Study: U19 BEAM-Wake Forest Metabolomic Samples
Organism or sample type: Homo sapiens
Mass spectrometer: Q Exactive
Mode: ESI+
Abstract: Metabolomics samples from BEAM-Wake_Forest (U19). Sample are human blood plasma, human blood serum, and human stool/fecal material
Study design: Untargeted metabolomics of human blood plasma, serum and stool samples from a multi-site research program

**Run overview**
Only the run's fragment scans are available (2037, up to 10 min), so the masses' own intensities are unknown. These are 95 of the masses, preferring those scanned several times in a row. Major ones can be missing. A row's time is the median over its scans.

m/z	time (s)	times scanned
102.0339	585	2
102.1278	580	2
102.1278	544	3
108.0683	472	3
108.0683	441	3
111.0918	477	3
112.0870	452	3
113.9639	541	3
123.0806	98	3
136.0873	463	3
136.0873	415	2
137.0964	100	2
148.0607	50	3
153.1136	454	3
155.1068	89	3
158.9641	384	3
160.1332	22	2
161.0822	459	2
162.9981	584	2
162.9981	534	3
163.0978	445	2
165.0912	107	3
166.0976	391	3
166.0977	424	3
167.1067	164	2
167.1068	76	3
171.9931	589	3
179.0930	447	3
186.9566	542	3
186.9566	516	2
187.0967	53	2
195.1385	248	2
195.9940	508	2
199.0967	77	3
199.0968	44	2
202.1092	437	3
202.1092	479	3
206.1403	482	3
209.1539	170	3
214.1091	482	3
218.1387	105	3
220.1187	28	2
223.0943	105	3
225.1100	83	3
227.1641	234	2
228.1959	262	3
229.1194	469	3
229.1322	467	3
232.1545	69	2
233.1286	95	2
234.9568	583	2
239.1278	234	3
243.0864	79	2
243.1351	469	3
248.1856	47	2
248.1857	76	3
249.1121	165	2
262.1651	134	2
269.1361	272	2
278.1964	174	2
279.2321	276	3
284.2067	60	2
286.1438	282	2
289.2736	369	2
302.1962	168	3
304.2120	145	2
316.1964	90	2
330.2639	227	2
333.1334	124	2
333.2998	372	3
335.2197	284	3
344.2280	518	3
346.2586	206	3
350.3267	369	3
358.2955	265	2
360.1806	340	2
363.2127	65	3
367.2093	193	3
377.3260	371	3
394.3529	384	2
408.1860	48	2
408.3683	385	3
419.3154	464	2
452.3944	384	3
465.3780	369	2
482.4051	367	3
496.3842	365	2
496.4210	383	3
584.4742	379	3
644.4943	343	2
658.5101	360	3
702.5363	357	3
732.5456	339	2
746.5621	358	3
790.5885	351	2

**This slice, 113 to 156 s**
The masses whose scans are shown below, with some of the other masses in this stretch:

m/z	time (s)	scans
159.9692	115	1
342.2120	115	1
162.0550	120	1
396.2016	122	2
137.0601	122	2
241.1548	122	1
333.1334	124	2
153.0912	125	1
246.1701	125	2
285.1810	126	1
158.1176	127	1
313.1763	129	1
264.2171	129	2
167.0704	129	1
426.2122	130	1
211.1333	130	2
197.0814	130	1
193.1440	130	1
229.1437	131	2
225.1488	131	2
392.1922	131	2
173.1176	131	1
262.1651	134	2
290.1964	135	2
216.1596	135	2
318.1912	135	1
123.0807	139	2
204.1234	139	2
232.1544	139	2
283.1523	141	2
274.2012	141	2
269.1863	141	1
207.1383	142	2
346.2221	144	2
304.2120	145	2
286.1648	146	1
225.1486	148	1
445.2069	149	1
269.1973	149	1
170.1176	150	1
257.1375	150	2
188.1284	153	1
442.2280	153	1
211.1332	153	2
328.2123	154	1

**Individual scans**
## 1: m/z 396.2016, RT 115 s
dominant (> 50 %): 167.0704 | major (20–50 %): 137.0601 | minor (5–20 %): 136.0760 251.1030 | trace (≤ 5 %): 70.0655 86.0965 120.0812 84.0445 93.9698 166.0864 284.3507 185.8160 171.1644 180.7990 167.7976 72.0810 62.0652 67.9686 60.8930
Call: Composition C20H30NO7+; not identified further. Confidence 1.00.
Annotated peaks:
  137.0601 = C8H9O2+
  167.0704 = C9H11O3+

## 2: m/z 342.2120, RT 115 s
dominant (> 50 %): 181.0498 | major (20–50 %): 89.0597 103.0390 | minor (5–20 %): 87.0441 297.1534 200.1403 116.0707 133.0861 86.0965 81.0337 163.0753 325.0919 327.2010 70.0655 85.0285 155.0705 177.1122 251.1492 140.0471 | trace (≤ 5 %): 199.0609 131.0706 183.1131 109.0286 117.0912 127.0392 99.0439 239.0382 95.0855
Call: Ion formula probably C14H32NO8+. Confidence 0.67.
Annotated peaks:
  81.0337 = C5H5O+
  85.0285 = C4H5O2+
  87.0441 = C4H7O2+
  89.0597 = C4H9O2+
  103.0390 = C4H7O3+
  131.0706 = C6H11O3+
  133.0861 = C6H13O3+
  155.0705 = C8H11O3+
  163.0753 = C10H11O2+
  177.1122 = C8H17O4+
  181.0498 = C9H9O4+
  251.1492 = C11H23O6+

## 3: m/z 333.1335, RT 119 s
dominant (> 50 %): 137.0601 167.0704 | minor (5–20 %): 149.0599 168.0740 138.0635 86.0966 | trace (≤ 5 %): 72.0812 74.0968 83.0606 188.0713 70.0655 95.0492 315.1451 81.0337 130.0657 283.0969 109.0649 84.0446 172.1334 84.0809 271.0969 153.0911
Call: Composition C18H21O6+; not identified further. Confidence 1.00.
Annotated peaks:
  137.0601 = C8H9O2+
  149.0599 = C9H9O2+
  167.0704 = C9H11O3+

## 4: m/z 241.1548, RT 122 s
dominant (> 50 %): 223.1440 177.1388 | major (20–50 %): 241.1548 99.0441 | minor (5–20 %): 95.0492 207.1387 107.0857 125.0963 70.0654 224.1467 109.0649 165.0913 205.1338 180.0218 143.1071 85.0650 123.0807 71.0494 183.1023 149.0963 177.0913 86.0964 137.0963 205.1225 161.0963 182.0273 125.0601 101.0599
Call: Likely formula C12H20N2O3 ([M+H]+, ion C12H21N2O3+). Confidence 0.85.
Annotated peaks:
  70.0654 = C4H8N+
  71.0494 = C4H7O+
  85.0650 = C5H9O+
  86.0964 = C5H12N+
  95.0492 = C6H7O+
  99.0441 = C5H7O2+
  101.0599 = C5H9O2+
  107.0857 = C8H11+
  109.0649 = C7H9O+
  123.0807 = C8H11O+
  125.0601 = C7H9O2+
  125.0963 = C8H13O+
  137.0963 = C9H13O+
  143.1071 = C8H15O2+
  149.0963 = C10H13O+
  161.0963 = C11H13O+
  165.0913 = C10H13O2+
  177.0913 = C11H13O2+
  177.1388 = C11H17N2+
  183.1023 = C10H15O3+
  205.1338 = C12H17N2O+
  223.1440 = C12H19N2O2+
  241.1548 = C12H21N2O3+ (precursor)

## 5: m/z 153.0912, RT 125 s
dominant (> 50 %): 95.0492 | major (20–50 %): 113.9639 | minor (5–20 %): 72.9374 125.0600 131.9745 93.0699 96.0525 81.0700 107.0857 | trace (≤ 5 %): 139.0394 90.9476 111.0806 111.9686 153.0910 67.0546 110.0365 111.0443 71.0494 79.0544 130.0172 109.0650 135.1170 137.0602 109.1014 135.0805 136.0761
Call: Likely formula C9H12O2 ([M+H]+, ion C9H13O2+). Confidence 0.91.
Annotated peaks:
  81.0700 = C6H9+
  93.0699 = C7H9+
  95.0492 = C6H7O+
  107.0857 = C8H11+
  111.0806 = C7H11O+
  125.0600 = C7H9O2+
  153.0910 = C9H13O2+ (precursor)

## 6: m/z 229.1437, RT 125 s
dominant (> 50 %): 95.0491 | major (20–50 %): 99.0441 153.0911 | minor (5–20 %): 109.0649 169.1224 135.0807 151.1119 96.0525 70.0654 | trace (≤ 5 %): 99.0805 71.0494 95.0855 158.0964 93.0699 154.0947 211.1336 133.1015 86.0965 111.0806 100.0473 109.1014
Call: Likely formula C12H20O4 ([M+H]+, ion C12H21O4+). Confidence 0.94.
Annotated peaks:
  71.0494 = C4H7O+
  95.0491 = C6H7O+
  99.0441 = C5H7O2+
  99.0805 = C6H11O+
  109.0649 = C7H9O+
  135.0807 = C9H11O+
  151.1119 = C10H15O+
  153.0911 = C9H13O2+
  169.1224 = C10H17O2+

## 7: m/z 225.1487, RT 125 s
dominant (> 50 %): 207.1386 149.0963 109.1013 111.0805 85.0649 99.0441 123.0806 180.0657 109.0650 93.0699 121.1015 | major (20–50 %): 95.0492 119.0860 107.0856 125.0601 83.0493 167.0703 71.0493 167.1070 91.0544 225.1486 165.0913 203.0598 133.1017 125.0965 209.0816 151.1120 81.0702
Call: Composition C13H21O3+; not identified further. Confidence 1.00.
Annotated peaks:
  71.0493 = C4H7O+
  81.0702 = C6H9+
  83.0493 = C5H7O+
  85.0649 = C5H9O+
  91.0544 = C7H7+
  93.0699 = C7H9+
  95.0492 = C6H7O+
  99.0441 = C5H7O2+
  107.0856 = C8H11+
  109.0650 = C7H9O+
  109.1013 = C8H13+
  111.0805 = C7H11O+
  119.0860 = C9H11+
  121.1015 = C9H13+
  123.0806 = C8H11O+
  125.0601 = C7H9O2+
  125.0965 = C8H13O+
  133.1017 = C10H13+
  149.0963 = C10H13O+
  151.1120 = C10H15O+
  165.0913 = C10H13O2+
  167.0703 = C9H11O3+
  167.1070 = C10H15O2+
  207.1386 = C13H19O2+
  225.1486 = C13H21O3+ (precursor)

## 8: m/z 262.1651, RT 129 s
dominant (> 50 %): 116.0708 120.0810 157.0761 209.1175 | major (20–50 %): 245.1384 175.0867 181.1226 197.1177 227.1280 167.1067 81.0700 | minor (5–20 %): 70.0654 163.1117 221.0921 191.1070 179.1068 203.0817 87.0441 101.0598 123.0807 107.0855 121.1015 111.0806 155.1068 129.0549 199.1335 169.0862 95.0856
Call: Composition C12H24NO5+; not identified further. Confidence 1.00.
Annotated peaks:
  81.0700 = C6H9+
  87.0441 = C4H7O2+
  95.0856 = C7H11+
  101.0598 = C5H9O2+
  107.0855 = C8H11+
  111.0806 = C7H11O+
  121.1015 = C9H13+
  123.0807 = C8H11O+
  129.0549 = C6H9O3+
  155.1068 = C9H15O2+
  163.1117 = C11H15O+
  167.1067 = C10H15O2+
  169.0862 = C9H13O3+
  179.1068 = C11H15O2+
  181.1226 = C11H17O2+
  191.1070 = C12H15O2+
  197.1177 = C11H17O3+
  199.1335 = C11H19O3+
  209.1175 = C12H17O3+
  227.1280 = C12H19O4+
  245.1384 = C12H21O5+

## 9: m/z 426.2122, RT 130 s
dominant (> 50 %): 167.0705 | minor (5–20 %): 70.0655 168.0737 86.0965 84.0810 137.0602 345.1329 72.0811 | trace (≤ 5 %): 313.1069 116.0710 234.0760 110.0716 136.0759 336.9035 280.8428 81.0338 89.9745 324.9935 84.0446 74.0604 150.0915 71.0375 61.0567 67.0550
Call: Likely formula C21H28O8 ([M+NH4]+, ion C21H32NO8+). Confidence 0.91.
Annotated peaks:
  137.0602 = C8H9O2+
  167.0705 = C9H11O3+
  313.1069 = C18H17O5+
  345.1329 = C19H21O6+

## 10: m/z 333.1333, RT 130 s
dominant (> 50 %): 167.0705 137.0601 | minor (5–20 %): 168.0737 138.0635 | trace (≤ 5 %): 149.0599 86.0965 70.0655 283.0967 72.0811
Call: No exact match. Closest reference: Epiafzelechin Trimethyl Ether, COc1ccc(C2Oc3cc(OC)cc(OC)c3CC2O)cc1 ([M+H]+ 317.1384), shifted by +15.9949 (+O). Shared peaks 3, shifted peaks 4. So [M+H]+ of C18H20O6. The formula is firmer than the structure.
Annotated peaks:
  137.0601 = C8H9O2+
  167.0705 = C9H11O3+

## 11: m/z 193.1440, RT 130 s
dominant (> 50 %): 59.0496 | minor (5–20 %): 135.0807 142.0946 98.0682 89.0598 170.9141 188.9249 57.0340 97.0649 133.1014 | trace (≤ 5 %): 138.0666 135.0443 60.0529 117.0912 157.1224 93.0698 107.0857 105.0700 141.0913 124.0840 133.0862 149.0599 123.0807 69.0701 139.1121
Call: Likely formula C9H20O4 ([M+H]+, ion C9H21O4+). Confidence 0.91. Likely class: Organooxygen compounds.
Annotated peaks:
  57.0340 = C3H5O+
  59.0496 = C3H7O+
  89.0598 = C4H9O2+
  97.0649 = C6H9O+

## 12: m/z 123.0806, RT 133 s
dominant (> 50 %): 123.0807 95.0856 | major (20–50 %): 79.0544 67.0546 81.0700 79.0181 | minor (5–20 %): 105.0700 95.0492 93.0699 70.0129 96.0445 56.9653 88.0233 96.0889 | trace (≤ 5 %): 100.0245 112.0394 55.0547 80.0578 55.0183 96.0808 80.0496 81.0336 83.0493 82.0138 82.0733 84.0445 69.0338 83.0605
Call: Composition C8H11O+; not identified further. Confidence 1.00.
Annotated peaks:
  55.0183 = C3H3O+
  55.0547 = C4H7+
  67.0546 = C5H7+
  79.0181 = C5H3O+
  79.0544 = C6H7+
  81.0700 = C6H9+
  93.0699 = C7H9+
  95.0492 = C6H7O+
  95.0856 = C7H11+
  105.0700 = C8H9+
  123.0807 = C8H11O+ (precursor)

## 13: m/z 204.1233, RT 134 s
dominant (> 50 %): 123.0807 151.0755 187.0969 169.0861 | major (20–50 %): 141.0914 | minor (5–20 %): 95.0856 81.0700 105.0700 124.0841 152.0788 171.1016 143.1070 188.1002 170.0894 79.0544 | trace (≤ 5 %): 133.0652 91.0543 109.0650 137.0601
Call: Composition C9H18NO4+; not identified further. Confidence 1.00.
Annotated peaks:
  79.0544 = C6H7+
  81.0700 = C6H9+
  95.0856 = C7H11+
  105.0700 = C8H9+
  123.0807 = C8H11O+
  133.0652 = C9H9O+
  141.0914 = C8H13O2+
  143.1070 = C8H15O2+
  151.0755 = C9H11O2+
  169.0861 = C9H13O3+
  187.0969 = C9H15O4+

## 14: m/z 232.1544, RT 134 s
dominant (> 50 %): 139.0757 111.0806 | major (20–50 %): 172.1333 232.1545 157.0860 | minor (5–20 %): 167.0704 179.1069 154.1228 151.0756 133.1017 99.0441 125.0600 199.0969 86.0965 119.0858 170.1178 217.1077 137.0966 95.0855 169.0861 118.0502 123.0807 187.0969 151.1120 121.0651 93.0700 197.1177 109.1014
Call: Composition C11H22NO4+; not identified further. Confidence 1.00.
Annotated peaks:
  93.0700 = C7H9+
  95.0855 = C7H11+
  99.0441 = C5H7O2+
  109.1014 = C8H13+
  111.0806 = C7H11O+
  119.0858 = C9H11+
  121.0651 = C8H9O+
  123.0807 = C8H11O+
  125.0600 = C7H9O2+
  133.1017 = C10H13+
  137.0966 = C9H13O+
  139.0757 = C8H11O2+
  151.0756 = C9H11O2+
  151.1120 = C10H15O+
  154.1228 = C9H16NO+
  157.0860 = C8H13O3+
  169.0861 = C9H13O3+
  170.1178 = C9H16NO2+
  172.1333 = C9H18NO2+
  179.1069 = C11H15O2+
  187.0969 = C9H15O4+
  197.1177 = C11H17O3+
  232.1545 = C11H22NO4+ (precursor)

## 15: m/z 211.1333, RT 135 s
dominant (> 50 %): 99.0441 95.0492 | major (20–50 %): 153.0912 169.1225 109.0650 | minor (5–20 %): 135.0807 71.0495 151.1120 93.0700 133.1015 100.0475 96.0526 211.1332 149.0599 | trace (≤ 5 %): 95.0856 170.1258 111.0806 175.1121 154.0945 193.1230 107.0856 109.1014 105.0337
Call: Appears at about the same time as scan 6, and together they fit one molecule, C12H20O4, as [M+H]+ there and [M+H-H2O]+ here. The ion is then C12H19O3+.
Annotated peaks:
  71.0495 = C4H7O+
  93.0700 = C7H9+
  95.0492 = C6H7O+
  99.0441 = C5H7O2+
  109.0650 = C7H9O+
  133.1015 = C10H13+
  135.0807 = C9H11O+
  149.0599 = C9H9O2+
  151.1120 = C10H15O+
  153.0912 = C9H13O2+
  169.1225 = C10H17O2+
  211.1332 = C12H19O3+ (precursor)

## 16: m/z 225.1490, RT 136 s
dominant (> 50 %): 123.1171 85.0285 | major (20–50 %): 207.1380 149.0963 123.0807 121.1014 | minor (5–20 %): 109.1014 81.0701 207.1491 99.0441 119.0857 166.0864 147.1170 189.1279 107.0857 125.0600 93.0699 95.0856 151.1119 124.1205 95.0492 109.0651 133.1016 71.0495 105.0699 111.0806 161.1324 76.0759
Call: Composition C13H21O3+; not identified further. Confidence 1.00.
Annotated peaks:
  71.0495 = C4H7O+
  81.0701 = C6H9+
  85.0285 = C4H5O2+
  93.0699 = C7H9+
  95.0492 = C6H7O+
  95.0856 = C7H11+
  99.0441 = C5H7O2+
  105.0699 = C8H9+
  107.0857 = C8H11+
  109.0651 = C7H9O+
  109.1014 = C8H13+
  111.0806 = C7H11O+
  119.0857 = C9H11+
  121.1014 = C9H13+
  123.0807 = C8H11O+
  123.1171 = C9H15+
  125.0600 = C7H9O2+
  133.1016 = C10H13+
  147.1170 = C11H15+
  149.0963 = C10H13O+
  151.1119 = C10H15O+
  161.1324 = C12H17+
  189.1279 = C13H17O+
  207.1380 = C13H19O2+

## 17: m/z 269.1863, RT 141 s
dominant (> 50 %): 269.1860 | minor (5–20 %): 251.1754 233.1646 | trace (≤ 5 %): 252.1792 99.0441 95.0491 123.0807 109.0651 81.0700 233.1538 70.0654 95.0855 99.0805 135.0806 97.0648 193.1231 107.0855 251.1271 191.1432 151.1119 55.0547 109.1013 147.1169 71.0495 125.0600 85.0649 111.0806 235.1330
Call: Likely formula C14H24N2O3 ([M+H]+, ion C14H25N2O3+). Confidence 0.91.
Annotated peaks:
  55.0547 = C4H7+
  70.0654 = C4H8N+
  71.0495 = C4H7O+
  81.0700 = C6H9+
  85.0649 = C5H9O+
  95.0491 = C6H7O+
  95.0855 = C7H11+
  97.0648 = C6H9O+
  99.0441 = C5H7O2+
  99.0805 = C6H11O+
  107.0855 = C8H11+
  109.0651 = C7H9O+
  109.1013 = C8H13+
  111.0806 = C7H11O+
  123.0807 = C8H11O+
  125.0600 = C7H9O2+
  135.0806 = C9H11O+
  147.1169 = C11H15+
  151.1119 = C10H15O+
  191.1432 = C13H19O+
  193.1231 = C12H17O2+
  233.1646 = C14H21N2O+
  251.1754 = C14H23N2O2+
  269.1860 = C14H25N2O3+ (precursor)

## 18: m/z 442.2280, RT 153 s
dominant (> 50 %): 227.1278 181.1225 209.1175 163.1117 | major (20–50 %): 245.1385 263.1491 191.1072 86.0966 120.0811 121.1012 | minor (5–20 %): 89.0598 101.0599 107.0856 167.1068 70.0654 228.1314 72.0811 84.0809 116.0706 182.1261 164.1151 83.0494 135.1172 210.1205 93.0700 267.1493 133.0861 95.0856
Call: Composition C18H36NO11+; not identified further. Confidence 0.99.
Annotated peaks:
  83.0494 = C5H7O+
  89.0598 = C4H9O2+
  93.0700 = C7H9+
  95.0856 = C7H11+
  101.0599 = C5H9O2+
  107.0856 = C8H11+
  121.1012 = C9H13+
  133.0861 = C6H13O3+
  135.1172 = C10H15+
  163.1117 = C11H15O+
  167.1068 = C10H15O2+
  181.1225 = C11H17O2+
  191.1072 = C12H15O2+
  209.1175 = C12H17O3+
  227.1278 = C12H19O4+
  245.1385 = C12H21O5+
  263.1491 = C12H23O6+

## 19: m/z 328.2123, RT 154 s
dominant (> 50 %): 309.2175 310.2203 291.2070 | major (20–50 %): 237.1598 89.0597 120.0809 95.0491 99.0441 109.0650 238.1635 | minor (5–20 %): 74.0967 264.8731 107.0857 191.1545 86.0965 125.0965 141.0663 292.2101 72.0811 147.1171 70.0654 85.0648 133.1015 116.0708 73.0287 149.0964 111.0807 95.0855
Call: Ion formula probably C17H30NO5+. This scan alone may not settle the call. Confidence 0.89.
Annotated peaks:
  70.0654 = C4H8N+
  72.0811 = C4H10N+
  73.0287 = C3H5O2+
  74.0967 = C4H12N+
  85.0648 = C5H9O+
  86.0965 = C5H12N+
  95.0491 = C6H7O+
  95.0855 = C7H11+
  99.0441 = C5H7O2+
  107.0857 = C8H11+
  109.0650 = C7H9O+
  111.0807 = C7H11O+
  116.0708 = C5H10NO2+
  120.0809 = C8H10N+
  125.0965 = C8H13O+
  133.1015 = C10H13+
  147.1171 = C11H15+
  149.0964 = C10H13O+

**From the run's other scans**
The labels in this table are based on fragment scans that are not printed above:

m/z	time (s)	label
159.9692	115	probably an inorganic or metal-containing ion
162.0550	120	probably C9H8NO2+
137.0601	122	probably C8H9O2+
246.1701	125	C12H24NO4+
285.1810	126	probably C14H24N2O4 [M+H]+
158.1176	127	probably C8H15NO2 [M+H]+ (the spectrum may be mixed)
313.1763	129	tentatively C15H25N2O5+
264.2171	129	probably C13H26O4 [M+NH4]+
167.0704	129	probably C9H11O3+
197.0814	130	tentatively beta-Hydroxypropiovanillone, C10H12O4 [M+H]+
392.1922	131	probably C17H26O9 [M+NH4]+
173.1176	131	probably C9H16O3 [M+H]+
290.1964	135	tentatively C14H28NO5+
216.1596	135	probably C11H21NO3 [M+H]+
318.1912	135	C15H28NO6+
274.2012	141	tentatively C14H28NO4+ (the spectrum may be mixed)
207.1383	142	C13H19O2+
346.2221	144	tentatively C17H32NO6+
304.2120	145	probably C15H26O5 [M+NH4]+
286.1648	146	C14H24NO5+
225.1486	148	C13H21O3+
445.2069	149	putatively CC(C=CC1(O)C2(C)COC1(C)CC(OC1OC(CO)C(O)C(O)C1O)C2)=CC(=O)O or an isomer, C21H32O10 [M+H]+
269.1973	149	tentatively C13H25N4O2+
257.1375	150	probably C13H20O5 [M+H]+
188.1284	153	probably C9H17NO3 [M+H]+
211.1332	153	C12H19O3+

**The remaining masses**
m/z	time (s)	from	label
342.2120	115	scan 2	tentatively C14H32NO8+
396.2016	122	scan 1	C20H30NO7+
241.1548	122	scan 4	probably C12H20N2O3 [M+H]+
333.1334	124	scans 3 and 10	probably C18H20O6 [M+H]+
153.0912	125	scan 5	probably C9H12O2 [M+H]+
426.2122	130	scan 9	probably C21H28O8 [M+NH4]+
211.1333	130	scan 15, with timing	probably [M+H-H2O]+ of the molecule that gives 229.1437 (C12H20O4)
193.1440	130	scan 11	probably C9H20O4 [M+H]+
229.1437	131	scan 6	probably C12H20O4 [M+H]+
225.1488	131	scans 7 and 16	C13H21O3+
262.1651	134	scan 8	C12H24NO5+
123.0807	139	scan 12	C8H11O+
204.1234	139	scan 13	C9H18NO4+
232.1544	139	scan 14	C11H22NO4+
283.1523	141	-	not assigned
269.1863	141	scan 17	probably C14H24N2O3 [M+H]+
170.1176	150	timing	probably [M+H-H2O]+ of the molecule that gives 188.1284 (C9H17NO3)
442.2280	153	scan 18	C18H36NO11+
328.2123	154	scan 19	tentatively C17H30NO5+

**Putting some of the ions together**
- At 131 s, 2 masses probably come from one molecule, C12H20O4: 229.1437 [M+H]+ and 211.1333 [M+H-H2O]+.
- At 153 s, 2 masses probably come from one molecule, C9H17NO3: 188.1284 [M+H]+ and 170.1176 [M+H-H2O]+.